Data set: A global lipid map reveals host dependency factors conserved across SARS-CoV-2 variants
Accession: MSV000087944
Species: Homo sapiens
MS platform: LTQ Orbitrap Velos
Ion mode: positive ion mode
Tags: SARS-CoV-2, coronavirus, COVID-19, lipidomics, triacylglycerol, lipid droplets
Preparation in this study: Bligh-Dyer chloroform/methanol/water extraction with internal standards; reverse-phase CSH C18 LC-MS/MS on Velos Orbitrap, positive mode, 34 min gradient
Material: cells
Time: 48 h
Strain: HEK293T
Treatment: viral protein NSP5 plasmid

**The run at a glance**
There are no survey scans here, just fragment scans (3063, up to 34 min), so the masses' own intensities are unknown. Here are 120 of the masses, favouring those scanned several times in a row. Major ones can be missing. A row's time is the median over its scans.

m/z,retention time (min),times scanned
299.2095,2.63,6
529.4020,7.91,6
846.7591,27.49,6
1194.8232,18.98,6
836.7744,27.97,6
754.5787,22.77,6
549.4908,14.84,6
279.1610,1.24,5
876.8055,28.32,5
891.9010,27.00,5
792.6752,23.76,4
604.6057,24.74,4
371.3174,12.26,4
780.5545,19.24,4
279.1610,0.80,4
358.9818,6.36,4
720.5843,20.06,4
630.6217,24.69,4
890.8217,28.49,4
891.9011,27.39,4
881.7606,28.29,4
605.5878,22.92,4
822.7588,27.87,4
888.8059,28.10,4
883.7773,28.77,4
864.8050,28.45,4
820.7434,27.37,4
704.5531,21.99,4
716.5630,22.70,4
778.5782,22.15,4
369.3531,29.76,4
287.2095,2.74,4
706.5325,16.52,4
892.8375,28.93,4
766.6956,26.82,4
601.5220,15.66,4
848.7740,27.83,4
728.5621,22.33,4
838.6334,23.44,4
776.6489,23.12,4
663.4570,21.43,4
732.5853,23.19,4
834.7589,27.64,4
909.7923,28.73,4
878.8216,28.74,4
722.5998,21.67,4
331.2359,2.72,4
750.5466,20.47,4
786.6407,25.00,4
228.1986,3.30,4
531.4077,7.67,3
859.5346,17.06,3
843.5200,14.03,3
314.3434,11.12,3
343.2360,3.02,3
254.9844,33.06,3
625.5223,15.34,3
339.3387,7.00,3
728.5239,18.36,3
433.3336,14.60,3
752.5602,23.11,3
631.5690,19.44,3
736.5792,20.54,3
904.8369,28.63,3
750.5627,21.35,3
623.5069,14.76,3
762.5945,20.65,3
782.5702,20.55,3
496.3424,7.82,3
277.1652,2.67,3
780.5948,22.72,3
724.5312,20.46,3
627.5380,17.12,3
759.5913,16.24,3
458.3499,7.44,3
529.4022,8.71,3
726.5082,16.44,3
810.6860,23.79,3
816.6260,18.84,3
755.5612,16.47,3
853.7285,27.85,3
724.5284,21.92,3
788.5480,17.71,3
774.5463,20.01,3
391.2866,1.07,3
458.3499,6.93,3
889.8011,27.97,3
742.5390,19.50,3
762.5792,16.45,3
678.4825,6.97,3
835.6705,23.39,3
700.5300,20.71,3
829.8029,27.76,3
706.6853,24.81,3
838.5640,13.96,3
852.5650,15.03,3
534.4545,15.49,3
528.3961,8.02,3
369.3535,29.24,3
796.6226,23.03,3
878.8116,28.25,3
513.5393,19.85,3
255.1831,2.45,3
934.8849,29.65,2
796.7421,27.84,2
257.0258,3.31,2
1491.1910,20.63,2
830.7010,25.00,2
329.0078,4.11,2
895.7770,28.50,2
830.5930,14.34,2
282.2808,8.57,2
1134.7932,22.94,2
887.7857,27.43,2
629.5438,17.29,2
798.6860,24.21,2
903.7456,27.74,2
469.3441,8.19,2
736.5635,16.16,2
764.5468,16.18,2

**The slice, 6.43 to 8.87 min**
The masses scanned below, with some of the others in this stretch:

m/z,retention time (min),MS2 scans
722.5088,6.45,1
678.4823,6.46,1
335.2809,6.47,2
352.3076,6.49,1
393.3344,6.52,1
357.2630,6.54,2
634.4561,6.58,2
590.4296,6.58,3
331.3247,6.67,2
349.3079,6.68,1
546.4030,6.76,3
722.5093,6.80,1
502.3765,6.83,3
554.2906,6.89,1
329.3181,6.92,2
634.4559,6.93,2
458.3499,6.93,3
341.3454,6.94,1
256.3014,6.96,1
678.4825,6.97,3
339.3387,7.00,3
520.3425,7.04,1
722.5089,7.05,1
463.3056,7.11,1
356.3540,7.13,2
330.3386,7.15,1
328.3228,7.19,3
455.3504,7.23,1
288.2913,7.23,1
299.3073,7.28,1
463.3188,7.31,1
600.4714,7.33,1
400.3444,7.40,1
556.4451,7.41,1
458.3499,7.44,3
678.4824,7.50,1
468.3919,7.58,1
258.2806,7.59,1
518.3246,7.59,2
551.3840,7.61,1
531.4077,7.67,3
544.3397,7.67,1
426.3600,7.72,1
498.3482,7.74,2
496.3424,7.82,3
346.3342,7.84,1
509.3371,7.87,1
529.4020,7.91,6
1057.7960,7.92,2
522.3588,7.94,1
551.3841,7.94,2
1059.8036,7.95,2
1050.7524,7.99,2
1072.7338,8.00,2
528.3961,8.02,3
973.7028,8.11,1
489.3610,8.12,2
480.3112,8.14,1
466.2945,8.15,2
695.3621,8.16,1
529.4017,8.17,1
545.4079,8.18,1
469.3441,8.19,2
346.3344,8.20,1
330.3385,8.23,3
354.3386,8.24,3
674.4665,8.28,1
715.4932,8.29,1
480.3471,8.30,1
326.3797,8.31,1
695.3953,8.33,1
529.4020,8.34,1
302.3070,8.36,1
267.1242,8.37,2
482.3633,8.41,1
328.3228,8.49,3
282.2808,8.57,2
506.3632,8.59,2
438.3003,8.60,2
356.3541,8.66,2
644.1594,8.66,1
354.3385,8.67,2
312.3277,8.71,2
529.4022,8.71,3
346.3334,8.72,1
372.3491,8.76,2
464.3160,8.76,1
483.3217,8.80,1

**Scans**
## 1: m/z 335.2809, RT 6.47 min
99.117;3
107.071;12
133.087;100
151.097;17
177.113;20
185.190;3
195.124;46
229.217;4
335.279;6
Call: Tentatively 2-[2-[2-(2-decoxyethoxy)ethoxy]ethoxy]ethanol, CCCCCCCCCCOCCOCCOCCOCCO or a related isomer (C18H38O5, [M+H]+). (p = 0.63).
Assigned peaks: m/z 335.279 precursor; m/z 195.124 C8H19O5+; m/z 151.097 C6H15O4+; m/z 107.071 C4H11O3+

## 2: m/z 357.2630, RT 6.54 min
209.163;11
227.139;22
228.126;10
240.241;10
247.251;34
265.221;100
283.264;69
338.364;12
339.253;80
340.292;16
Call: Appears at about the same time as scan 1, and together they fit one molecule, C18H38O5, as [M+H]+ there and [M+Na]+ here. The ion is then C18H38NaO5+.

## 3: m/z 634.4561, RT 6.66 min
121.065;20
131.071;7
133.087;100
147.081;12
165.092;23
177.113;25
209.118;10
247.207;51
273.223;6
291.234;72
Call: Tentatively Nonoxynol-9, CCCCCCCCCc1ccc(OCCOCCOCCOCCOCCOCCOCCOCCOCCO)cc1 (C33H60O10, [M+NH4]+). (p = 0.52).
Chance of each structure for C33H60O10 [M+NH4]+: Nonoxynol-9, CCCCCCCCCc1ccc(OCCOCCOCCOCCOCCOCCOCCOCCOCCO)cc1, p=0.52; CCC(C)CCC(CC)c1ccc(OCCOCCOCCOCCOCCOCCOCCOCCOCCO)cc1, p=0.07; CCC(C)CC(C)(CC)c1ccc(OCCOCCOCCOCCOCCOCCOCCOCCOCCO)cc1, p=0.06; CCCCCCC(C)(C)c1ccc(OCCOCCOCCOCCOCCOCCOCCOCCOCCO)cc1, p=0.05; not listed, p=0.30
Assigned peaks: m/z 291.234 C19H31O2+; m/z 273.223 C19H29O+; m/z 247.207 C17H27O+; m/z 209.118 C12H17O3+; m/z 177.113 C8H17O4+; m/z 165.092 C10H13O2+; m/z 147.081 C10H11O+; m/z 133.087 C6H13O3+; m/z 131.071 C6H11O3+; m/z 121.065 C8H9O+

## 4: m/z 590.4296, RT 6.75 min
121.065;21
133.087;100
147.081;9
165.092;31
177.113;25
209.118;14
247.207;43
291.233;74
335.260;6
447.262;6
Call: Tentatively CCCCCCCCCc1ccc(OCCOCCOCCOCCOCCOCCOCCOCCO)cc1 or a related isomer (C31H56O9, [M+NH4]+). (p = 0.52).
Chance of each structure for C31H56O9 [M+NH4]+: CCCCCCCCCc1ccc(OCCOCCOCCOCCOCCOCCOCCOCCO)cc1, p=0.32; CCCCCCC(C)(C)c1ccc(OCCOCCOCCOCCOCCOCCOCCOCCO)cc1, p=0.06; CCC(C)CCC(CC)c1ccc(OCCOCCOCCOCCOCCOCCOCCOCCO)cc1, p=0.04; CCCCC(CCCC)c1ccc(OCCOCCOCCOCCOCCOCCOCCOCCO)cc1, p=0.04; CCCCCC(C)(CC)c1ccc(OCCOCCOCCOCCOCCOCCOCCOCCO)cc1, p=0.03; not listed, p=0.51
Assigned peaks: m/z 447.262 C22H39O9+; m/z 291.233 C19H31O2+; m/z 247.207 C17H27O+; m/z 209.118 C12H17O3+; m/z 165.092 C10H13O2+; m/z 147.081 C10H11O+; m/z 121.065 C8H9O+

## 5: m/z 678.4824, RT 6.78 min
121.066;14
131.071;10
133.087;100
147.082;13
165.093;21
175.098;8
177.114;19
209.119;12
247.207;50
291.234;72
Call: Tentatively CCCCCCCCCc1ccc(OCCOCCOCCOCCOCCOCCOCCOCCOCCOCCO)cc1 or a related isomer (C35H64O11, [M+NH4]+). (p = 0.52).
Chance of each structure for C35H64O11 [M+NH4]+: CCCCCCCCCc1ccc(OCCOCCOCCOCCOCCOCCOCCOCCOCCOCCO)cc1, p=0.34; CC(C)CC(C)CC(C)c1ccc(OCCOCCOCCOCCOCCOCCOCCOCCOCCOCCO)cc1, p=0.06; CCC(C)CCC(CC)c1ccc(OCCOCCOCCOCCOCCOCCOCCOCCOCCOCCO)cc1, p=0.06; CCCCCCC(C)(C)c1ccc(OCCOCCOCCOCCOCCOCCOCCOCCOCCOCCO)cc1, p=0.04; CC(C)CCCCCCc1ccc(OCCOCCOCCOCCOCCOCCOCCOCCOCCOCCO)cc1, p=0.03; not listed, p=0.47
Assigned peaks: m/z 291.234 C19H31O2+; m/z 247.207 C17H27O+; m/z 209.119 C12H17O3+; m/z 177.114 C8H17O4+; m/z 175.098 C8H15O4+; m/z 165.093 C10H13O2+; m/z 147.082 C10H11O+; m/z 133.087 C6H13O3+; m/z 131.071 C6H11O3+; m/z 121.066 C8H9O+

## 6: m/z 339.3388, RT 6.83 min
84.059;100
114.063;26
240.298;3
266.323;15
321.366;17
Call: Ion formula C21H43N2O+; adduct and structure open. A better scan would help confirm this. Some main peaks are unassigned, so the spectrum may be mixed.

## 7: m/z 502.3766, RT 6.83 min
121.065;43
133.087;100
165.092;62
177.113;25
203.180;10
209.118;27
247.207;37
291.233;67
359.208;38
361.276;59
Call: Tentatively CCCCCCCCCc1ccc(OCCOCCOCCOCCOCCOCCO)cc1 or a related isomer (C27H48O7, [M+NH4]+). (p = 0.51).
Chance of each structure for C27H48O7 [M+NH4]+: CCCCCCCCCc1ccc(OCCOCCOCCOCCOCCOCCO)cc1, p=0.21; CCCCCCC(C)(C)c1ccc(OCCOCCOCCOCCOCCOCCO)cc1, p=0.09; not listed, p=0.70
Assigned peaks: m/z 359.208 C18H31O7+; m/z 247.207 C17H27O+; m/z 209.118 C12H17O3+; m/z 203.180 C15H23+; m/z 165.092 C10H13O2+; m/z 121.065 C8H9O+

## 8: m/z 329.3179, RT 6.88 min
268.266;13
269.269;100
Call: Ion formula C19H41N2O2+; adduct and structure open. A better scan would help confirm this.

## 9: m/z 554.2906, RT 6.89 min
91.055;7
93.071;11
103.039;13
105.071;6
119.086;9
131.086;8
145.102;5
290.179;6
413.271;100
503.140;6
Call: Losses from the precursor: C2H8NO4P to 413.271. Small ions: 131.086 C10H11+, 119.086 C9H11+, 105.071 C8H9+, 103.039 C4H7O3+, 93.071 C7H9+, 91.055 C7H7+. No confident formula. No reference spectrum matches.

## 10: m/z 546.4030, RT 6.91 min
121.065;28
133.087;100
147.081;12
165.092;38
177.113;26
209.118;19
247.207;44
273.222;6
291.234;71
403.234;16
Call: Tentatively CCCCCCCCCc1ccc(OCCOCCOCCOCCOCCOCCOCCO)cc1 or a related isomer (C29H52O8, [M+NH4]+). (p = 0.51).
Chance of each structure for C29H52O8 [M+NH4]+: CCCCCCCCCc1ccc(OCCOCCOCCOCCOCCOCCOCCO)cc1, p=0.21; CCCCCCC(C)(C)c1ccc(OCCOCCOCCOCCOCCOCCOCCO)cc1, p=0.17; not listed, p=0.62
Assigned peaks: m/z 403.234 C20H35O8+; m/z 291.234 C19H31O2+; m/z 273.222 C19H29O+; m/z 247.207 C17H27O+; m/z 209.118 C12H17O3+; m/z 165.092 C10H13O2+; m/z 147.081 C10H11O+; m/z 121.065 C8H9O+

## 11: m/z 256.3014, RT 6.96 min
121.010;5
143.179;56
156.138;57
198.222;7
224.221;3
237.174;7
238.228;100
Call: Best ion formula, uncertain: C17H38N+. A better scan would help confirm this. Some main peaks are unassigned, so the spectrum may be mixed.

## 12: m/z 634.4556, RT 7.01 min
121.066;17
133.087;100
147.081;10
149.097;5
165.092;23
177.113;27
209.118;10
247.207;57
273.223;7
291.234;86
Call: Tentatively Nonoxynol-9, CCCCCCCCCc1ccc(OCCOCCOCCOCCOCCOCCOCCOCCOCCO)cc1 (C33H60O10, [M+NH4]+). (p = 0.52).
Chance of each structure for C33H60O10 [M+NH4]+: Nonoxynol-9, CCCCCCCCCc1ccc(OCCOCCOCCOCCOCCOCCOCCOCCOCCO)cc1, p=0.52; CCC(C)CCC(CC)c1ccc(OCCOCCOCCOCCOCCOCCOCCOCCOCCO)cc1, p=0.07; CCC(C)CC(C)(CC)c1ccc(OCCOCCOCCOCCOCCOCCOCCOCCOCCO)cc1, p=0.06; CCCCCCC(C)(C)c1ccc(OCCOCCOCCOCCOCCOCCOCCOCCOCCO)cc1, p=0.05; not listed, p=0.30
Assigned peaks: m/z 291.234 C19H31O2+; m/z 273.223 C19H29O+; m/z 247.207 C17H27O+; m/z 209.118 C12H17O3+; m/z 177.113 C8H17O4+; m/z 165.092 C10H13O2+; m/z 149.097 C10H13O+; m/z 147.081 C10H11O+; m/z 133.087 C6H13O3+; m/z 121.066 C8H9O+

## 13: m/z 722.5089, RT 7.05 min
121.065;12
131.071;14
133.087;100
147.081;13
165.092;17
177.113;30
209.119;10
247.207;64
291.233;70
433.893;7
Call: Tentatively CCCCCCCCCc1ccc(OCCOCCOCCOCCOCCOCCOCCOCCOCCOCCOCCO)cc1 or a related isomer (C37H68O12, [M+NH4]+). (p = 0.52).
Chance of each structure for C37H68O12 [M+NH4]+: CCCCCCCCCc1ccc(OCCOCCOCCOCCOCCOCCOCCOCCOCCOCCOCCO)cc1, p=0.39; CCCCCCC(C)(C)c1ccc(OCCOCCOCCOCCOCCOCCOCCOCCOCCOCCOCCO)cc1, p=0.05; CCC(C)CCC(CC)c1ccc(OCCOCCOCCOCCOCCOCCOCCOCCOCCOCCOCCO)cc1, p=0.05; CCCCCC(C)(CC)c1ccc(OCCOCCOCCOCCOCCOCCOCCOCCOCCOCCOCCO)cc1, p=0.04; not listed, p=0.47
Assigned peaks: m/z 291.233 C19H31O2+; m/z 247.207 C17H27O+; m/z 209.119 C12H17O3+; m/z 177.113 C8H17O4+; m/z 165.092 C10H13O2+; m/z 147.081 C10H11O+; m/z 133.087 C6H13O3+; m/z 131.071 C6H11O3+; m/z 121.065 C8H9O+

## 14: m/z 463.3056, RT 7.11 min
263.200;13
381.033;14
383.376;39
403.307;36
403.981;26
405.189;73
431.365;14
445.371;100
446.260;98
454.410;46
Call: Ion formula C25H44NaO6+; adduct and structure open. Another ion of the same compound would help confirm this. Some main peaks are unassigned, so the spectrum may be mixed.

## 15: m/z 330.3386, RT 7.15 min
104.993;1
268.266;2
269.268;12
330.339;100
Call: Best ion formula, uncertain: C20H44NO2+. A better scan would help confirm this.

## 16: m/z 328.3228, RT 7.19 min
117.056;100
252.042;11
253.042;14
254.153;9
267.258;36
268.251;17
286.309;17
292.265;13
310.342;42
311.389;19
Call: Best ion formula, uncertain: C20H42NO2+.

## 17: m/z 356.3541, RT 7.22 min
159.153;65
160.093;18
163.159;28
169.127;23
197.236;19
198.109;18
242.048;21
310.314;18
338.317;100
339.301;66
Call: Best ion formula, uncertain: C22H46NO2+. Some main peaks are unassigned, so the spectrum may be mixed.

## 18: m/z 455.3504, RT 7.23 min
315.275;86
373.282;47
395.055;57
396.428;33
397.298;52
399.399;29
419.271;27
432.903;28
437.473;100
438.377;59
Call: Best ion formula, uncertain: C25H47N2O5+. A better scan would help confirm this. Some main peaks are unassigned, so the spectrum may be mixed.

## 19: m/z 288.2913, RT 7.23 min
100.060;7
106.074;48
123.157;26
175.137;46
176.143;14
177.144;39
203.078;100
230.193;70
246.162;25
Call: Best ion formula, uncertain: C17H38NO2+. Some main peaks are unassigned, so the spectrum may be mixed.

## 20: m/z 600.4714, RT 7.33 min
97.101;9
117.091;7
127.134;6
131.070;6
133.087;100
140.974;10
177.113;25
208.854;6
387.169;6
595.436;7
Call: [M+NH4]+ of C30H62O10; probably Polidocanol, CCCCCCCCCCCCOCCOCCOCCOCCOCCOCCOCCOCCOCCO or a near isomer. (p = 0.71).
Assigned peaks: m/z 177.113 C8H17O4+; m/z 133.087 C6H13O3+; m/z 131.070 C6H11O3+; m/z 117.091 C6H13O2+; m/z 97.101 C7H13+

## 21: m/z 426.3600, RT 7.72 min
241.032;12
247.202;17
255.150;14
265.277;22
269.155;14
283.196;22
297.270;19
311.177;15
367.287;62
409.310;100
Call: Best ion formula, uncertain: C25H48NO4+. Some main peaks are unassigned, so the spectrum may be mixed.

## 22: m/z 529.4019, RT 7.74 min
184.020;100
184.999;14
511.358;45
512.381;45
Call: Best ion formula, uncertain: C32H53N2O4+. A better scan would help confirm this. Some main peaks are unassigned, so the spectrum may be mixed.

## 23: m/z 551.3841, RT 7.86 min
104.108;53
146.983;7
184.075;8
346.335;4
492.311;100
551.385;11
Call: Best ion formula, uncertain: C32H52N2NaO4+. Another ion of the same compound would help confirm this. (p = 0.79).
Assigned peaks: m/z 551.385 precursor; m/z 492.311 C29H43NNaO4+; m/z 104.108 C5H14NO+

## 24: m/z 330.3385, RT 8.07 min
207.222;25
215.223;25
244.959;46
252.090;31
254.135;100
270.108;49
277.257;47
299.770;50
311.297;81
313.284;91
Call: Best ion formula, uncertain: C20H44NO2+. Some main peaks are unassigned, so the spectrum may be mixed.

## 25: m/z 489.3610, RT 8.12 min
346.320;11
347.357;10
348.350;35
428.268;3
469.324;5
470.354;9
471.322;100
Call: Best ion formula, uncertain: C30H49O5+. A better scan would help confirm this. Some main peaks are unassigned, so the spectrum may be mixed.

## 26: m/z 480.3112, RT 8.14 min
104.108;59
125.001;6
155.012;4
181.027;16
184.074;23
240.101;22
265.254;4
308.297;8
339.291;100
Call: Ion formula C23H47NO7P+; adduct and structure open. (p = 1.00). Class: Glycerophospholipids.
Assigned peaks: m/z 339.291 C21H39O3+; m/z 308.297 C20H38NO+; m/z 240.101 C8H19NO5P+; m/z 184.074 C5H15NO4P+; m/z 181.027 C5H10O5P+; m/z 155.012 C3H8O5P+; m/z 125.001 C2H6O4P+; m/z 104.108 C5H14NO+

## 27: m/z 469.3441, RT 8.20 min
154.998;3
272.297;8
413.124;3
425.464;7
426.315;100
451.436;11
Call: Formula candidates: C29H45N2O3+ 0.17. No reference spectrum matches.

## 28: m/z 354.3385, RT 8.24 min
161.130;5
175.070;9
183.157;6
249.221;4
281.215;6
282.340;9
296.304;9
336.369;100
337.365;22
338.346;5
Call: Best ion formula, uncertain: C22H44NO2+. A better scan would help confirm this. Some main peaks are unassigned, so the spectrum may be mixed.

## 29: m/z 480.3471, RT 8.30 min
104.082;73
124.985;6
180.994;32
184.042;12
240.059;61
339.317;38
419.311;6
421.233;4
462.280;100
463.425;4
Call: Best ion formula, uncertain: C24H51NO6P+. A better scan would help confirm this. Some main peaks are unassigned, so the spectrum may be mixed.

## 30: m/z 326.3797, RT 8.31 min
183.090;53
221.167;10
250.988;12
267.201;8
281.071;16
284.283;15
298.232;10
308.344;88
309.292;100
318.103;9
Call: Best ion formula, uncertain: C22H48N+. Some main peaks are unassigned, so the spectrum may be mixed.

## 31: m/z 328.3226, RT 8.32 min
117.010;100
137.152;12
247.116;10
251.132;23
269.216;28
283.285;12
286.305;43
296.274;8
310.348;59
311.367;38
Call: Best ion formula, uncertain: C20H42NO2+. Some main peaks are unassigned, so the spectrum may be mixed.

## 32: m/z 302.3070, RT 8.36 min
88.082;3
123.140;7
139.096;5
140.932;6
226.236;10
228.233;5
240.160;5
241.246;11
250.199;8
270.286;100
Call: Ion formula C18H40NO2+; adduct and structure open. Some main peaks are unassigned, so the spectrum may be mixed.

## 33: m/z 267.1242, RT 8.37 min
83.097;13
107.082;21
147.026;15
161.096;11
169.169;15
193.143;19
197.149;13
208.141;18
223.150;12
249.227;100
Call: Ion formula C14H19O5+; adduct and structure open. A better scan would help confirm this. Some main peaks are unassigned, so the spectrum may be mixed.

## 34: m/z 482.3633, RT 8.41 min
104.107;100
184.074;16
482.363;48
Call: Probably LPC O-16:0, C24H52NO6P, as [M+H]+. (p = 0.84).
Assigned peaks: m/z 482.363 precursor; m/z 184.074 C5H15NO4P+; m/z 104.107 C5H14NO+

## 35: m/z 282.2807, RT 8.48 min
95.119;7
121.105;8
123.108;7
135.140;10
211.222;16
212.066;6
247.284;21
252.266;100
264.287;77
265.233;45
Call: Best ion formula, uncertain: C18H36NO+. Some main peaks are unassigned, so the spectrum may be mixed.

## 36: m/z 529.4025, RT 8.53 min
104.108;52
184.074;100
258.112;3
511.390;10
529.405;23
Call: Small ions: 104.108 C5H14NO+. Formula candidates: C32H53N2O4+ 0.86. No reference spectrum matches.

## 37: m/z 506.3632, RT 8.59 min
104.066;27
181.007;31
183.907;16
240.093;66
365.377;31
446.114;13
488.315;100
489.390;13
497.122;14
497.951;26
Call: Best ion formula, uncertain: C26H53NO6P+. Some main peaks are unassigned, so the spectrum may be mixed.

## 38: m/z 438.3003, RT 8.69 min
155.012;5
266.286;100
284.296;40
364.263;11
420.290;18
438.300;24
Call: Lipid LPE O-16:1 (C21H44NO6P, [M+H]+), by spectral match.
Assigned peaks: m/z 438.300 precursor; m/z 420.290 C21H43NO5P+; m/z 284.296 C18H38NO+; m/z 266.286 C18H36N+; m/z 155.012 C3H8O5P+

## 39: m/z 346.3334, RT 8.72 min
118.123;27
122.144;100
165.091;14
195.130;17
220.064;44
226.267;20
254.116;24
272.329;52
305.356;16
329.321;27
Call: Best ion formula, uncertain: C20H44NO3+. Some main peaks are unassigned, so the spectrum may be mixed.

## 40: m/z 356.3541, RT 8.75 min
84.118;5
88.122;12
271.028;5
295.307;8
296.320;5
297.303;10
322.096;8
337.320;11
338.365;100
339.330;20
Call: Ion formula C22H46NO2+; adduct and structure open. Some main peaks are unassigned, so the spectrum may be mixed.

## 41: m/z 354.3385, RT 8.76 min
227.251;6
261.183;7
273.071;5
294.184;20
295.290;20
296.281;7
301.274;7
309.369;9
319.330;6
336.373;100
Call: Best ion formula, uncertain: C22H44NO2+. Some main peaks are unassigned, so the spectrum may be mixed.

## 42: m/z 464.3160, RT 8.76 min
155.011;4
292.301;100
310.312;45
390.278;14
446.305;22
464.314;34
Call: Lipid LPE O-18:2 (C23H46NO6P, [M+H]+); chains and positions are not fixed. (p = 0.95).
Assigned peaks: m/z 464.314 precursor; m/z 446.305 C23H45NO5P+; m/z 390.278 C20H41NO4P+; m/z 310.312 C20H40NO+; m/z 292.301 C20H38N+; m/z 155.011 C3H8O5P+

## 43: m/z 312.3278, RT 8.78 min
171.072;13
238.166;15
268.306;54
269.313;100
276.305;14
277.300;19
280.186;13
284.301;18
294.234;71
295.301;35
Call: Best ion formula, uncertain: C20H42NO+. Some main peaks are unassigned, so the spectrum may be mixed.

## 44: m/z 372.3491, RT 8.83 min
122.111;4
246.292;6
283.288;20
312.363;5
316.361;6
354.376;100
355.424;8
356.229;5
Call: Best ion formula, uncertain: C22H46NO3+. Some main peaks are unassigned, so the spectrum may be mixed.

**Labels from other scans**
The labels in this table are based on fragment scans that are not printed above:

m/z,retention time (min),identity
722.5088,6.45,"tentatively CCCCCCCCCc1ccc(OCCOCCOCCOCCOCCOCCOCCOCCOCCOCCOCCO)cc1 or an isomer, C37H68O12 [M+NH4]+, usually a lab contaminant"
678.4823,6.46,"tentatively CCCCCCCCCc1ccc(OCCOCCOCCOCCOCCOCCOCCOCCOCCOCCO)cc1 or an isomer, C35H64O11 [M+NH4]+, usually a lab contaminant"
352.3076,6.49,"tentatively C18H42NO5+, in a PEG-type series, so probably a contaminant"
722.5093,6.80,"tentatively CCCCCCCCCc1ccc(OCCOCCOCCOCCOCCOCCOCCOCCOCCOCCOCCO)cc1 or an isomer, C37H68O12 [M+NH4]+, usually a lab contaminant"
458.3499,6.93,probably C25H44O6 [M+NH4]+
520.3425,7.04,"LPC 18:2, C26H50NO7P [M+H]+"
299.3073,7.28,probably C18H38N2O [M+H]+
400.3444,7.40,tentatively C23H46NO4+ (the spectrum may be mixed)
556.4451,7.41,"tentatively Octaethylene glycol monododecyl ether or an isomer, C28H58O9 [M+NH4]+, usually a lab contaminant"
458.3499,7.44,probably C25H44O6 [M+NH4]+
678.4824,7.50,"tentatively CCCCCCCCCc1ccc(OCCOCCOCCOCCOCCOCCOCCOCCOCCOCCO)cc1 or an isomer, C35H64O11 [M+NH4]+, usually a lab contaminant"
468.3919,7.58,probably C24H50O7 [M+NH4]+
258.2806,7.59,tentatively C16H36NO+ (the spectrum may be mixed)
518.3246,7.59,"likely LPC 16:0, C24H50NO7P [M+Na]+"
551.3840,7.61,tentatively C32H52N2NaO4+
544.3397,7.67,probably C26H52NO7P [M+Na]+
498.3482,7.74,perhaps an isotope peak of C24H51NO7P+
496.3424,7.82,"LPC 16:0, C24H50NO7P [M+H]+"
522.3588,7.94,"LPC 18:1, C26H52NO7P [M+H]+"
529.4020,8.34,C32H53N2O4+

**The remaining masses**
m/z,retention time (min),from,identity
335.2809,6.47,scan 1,"tentatively 2-[2-[2-(2-decoxyethoxy)ethoxy]ethoxy]ethanol or an isomer, C18H38O5 [M+H]+, usually a lab contaminant"
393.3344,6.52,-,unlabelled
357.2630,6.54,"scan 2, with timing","probably [M+Na]+ of the molecule that gives 335.2809 (C18H38O5), usually a lab contaminant"
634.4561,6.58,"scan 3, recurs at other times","tentatively Nonoxynol-9, C33H60O10 [M+NH4]+, usually a lab contaminant (perhaps background, or a peak's tail)"
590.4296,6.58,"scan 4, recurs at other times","tentatively CCCCCCCCCc1ccc(OCCOCCOCCOCCOCCOCCOCCOCCO)cc1 or an isomer, C31H56O9 [M+NH4]+, usually a lab contaminant (perhaps background, or a peak's tail)"
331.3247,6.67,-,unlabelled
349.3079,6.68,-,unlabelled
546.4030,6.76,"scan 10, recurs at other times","tentatively CCCCCCCCCc1ccc(OCCOCCOCCOCCOCCOCCOCCO)cc1 or an isomer, C29H52O8 [M+NH4]+, usually a lab contaminant (perhaps background, or a peak's tail)"
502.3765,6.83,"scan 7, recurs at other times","tentatively CCCCCCCCCc1ccc(OCCOCCOCCOCCOCCOCCO)cc1 or an isomer, C27H48O7 [M+NH4]+, usually a lab contaminant (perhaps background, or a peak's tail)"
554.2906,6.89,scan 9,unlabelled
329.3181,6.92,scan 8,probably C19H41N2O2+
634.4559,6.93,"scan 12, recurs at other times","tentatively Nonoxynol-9, C33H60O10 [M+NH4]+, usually a lab contaminant (perhaps background, or a peak's tail)"
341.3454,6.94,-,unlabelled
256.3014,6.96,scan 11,tentatively C17H38N+ (the spectrum may be mixed)
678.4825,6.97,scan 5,"tentatively CCCCCCCCCc1ccc(OCCOCCOCCOCCOCCOCCOCCOCCOCCOCCO)cc1 or an isomer, C35H64O11 [M+NH4]+, usually a lab contaminant"
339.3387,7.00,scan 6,probably C21H43N2O+ (the spectrum may be mixed)
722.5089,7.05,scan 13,"tentatively CCCCCCCCCc1ccc(OCCOCCOCCOCCOCCOCCOCCOCCOCCOCCOCCO)cc1 or an isomer, C37H68O12 [M+NH4]+, usually a lab contaminant"
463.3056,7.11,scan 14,probably C25H44NaO6+ (the spectrum may be mixed)
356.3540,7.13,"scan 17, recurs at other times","tentatively C22H46NO2+ (the spectrum may be mixed) (perhaps background, or a peak's tail)"
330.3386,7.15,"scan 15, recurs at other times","tentatively C20H44NO2+ (perhaps background, or a peak's tail)"
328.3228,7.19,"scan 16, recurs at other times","tentatively C20H42NO2+ (perhaps background, or a peak's tail)"
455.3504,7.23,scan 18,tentatively C25H47N2O5+ (the spectrum may be mixed)
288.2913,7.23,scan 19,tentatively C17H38NO2+ (the spectrum may be mixed)
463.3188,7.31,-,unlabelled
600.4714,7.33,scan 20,"likely Polidocanol or an isomer, C30H62O10 [M+NH4]+, usually a lab contaminant"
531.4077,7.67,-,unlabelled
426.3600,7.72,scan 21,tentatively C25H48NO4+ (the spectrum may be mixed)
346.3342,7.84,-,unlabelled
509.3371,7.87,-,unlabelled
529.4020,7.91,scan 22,tentatively C32H53N2O4+ (the spectrum may be mixed)
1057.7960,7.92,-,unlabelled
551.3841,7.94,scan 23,tentatively C32H52N2NaO4+
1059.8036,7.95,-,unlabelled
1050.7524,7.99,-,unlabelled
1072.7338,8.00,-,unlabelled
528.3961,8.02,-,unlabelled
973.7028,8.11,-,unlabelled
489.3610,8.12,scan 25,tentatively C30H49O5+ (the spectrum may be mixed)
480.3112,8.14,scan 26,C23H47NO7P+
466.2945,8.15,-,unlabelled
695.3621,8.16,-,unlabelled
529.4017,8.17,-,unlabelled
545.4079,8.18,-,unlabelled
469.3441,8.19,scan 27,unlabelled
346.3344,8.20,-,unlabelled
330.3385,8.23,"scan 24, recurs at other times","tentatively C20H44NO2+ (the spectrum may be mixed) (perhaps background, or a peak's tail)"
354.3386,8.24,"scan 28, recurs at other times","tentatively C22H44NO2+ (the spectrum may be mixed) (perhaps background, or a peak's tail)"
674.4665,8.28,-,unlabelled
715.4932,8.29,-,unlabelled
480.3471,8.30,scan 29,tentatively C24H51NO6P+ (the spectrum may be mixed)
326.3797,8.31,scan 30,tentatively C22H48N+ (the spectrum may be mixed)
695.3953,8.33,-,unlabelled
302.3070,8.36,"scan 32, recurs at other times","probably C18H40NO2+ (the spectrum may be mixed) (perhaps background, or a peak's tail)"
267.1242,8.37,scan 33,probably C14H19O5+ (the spectrum may be mixed)
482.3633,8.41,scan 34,"likely LPC O-16:0, C24H52NO6P [M+H]+"
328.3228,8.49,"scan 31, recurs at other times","tentatively C20H42NO2+ (the spectrum may be mixed) (perhaps background, or a peak's tail)"
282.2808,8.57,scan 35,tentatively C18H36NO+ (the spectrum may be mixed)
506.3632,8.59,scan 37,tentatively C26H53NO6P+ (the spectrum may be mixed)
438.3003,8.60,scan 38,"putatively LPE O-16:1, C21H44NO6P [M+H]+"
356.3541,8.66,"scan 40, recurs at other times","probably C22H46NO2+ (the spectrum may be mixed) (perhaps background, or a peak's tail)"
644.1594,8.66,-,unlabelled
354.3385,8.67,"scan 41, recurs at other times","tentatively C22H44NO2+ (the spectrum may be mixed) (perhaps background, or a peak's tail)"
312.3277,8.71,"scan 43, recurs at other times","tentatively C20H42NO+ (the spectrum may be mixed) (perhaps background, or a peak's tail)"
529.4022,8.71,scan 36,unlabelled
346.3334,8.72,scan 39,tentatively C20H44NO3+ (the spectrum may be mixed)
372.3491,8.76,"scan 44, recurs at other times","tentatively C22H46NO3+ (the spectrum may be mixed) (perhaps background, or a peak's tail)"
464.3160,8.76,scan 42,"LPE O-18:2, C23H46NO6P [M+H]+"
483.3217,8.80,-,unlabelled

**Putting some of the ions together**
- At 6.47 min, 2 masses probably come from one molecule, tentatively 2-[2-[2-(2-decoxyethoxy)ethoxy]ethoxy]ethanol or an isomer (C18H38O5), usually a lab contaminant: 335.2809 [M+H]+ and 357.2630 [M+Na]+.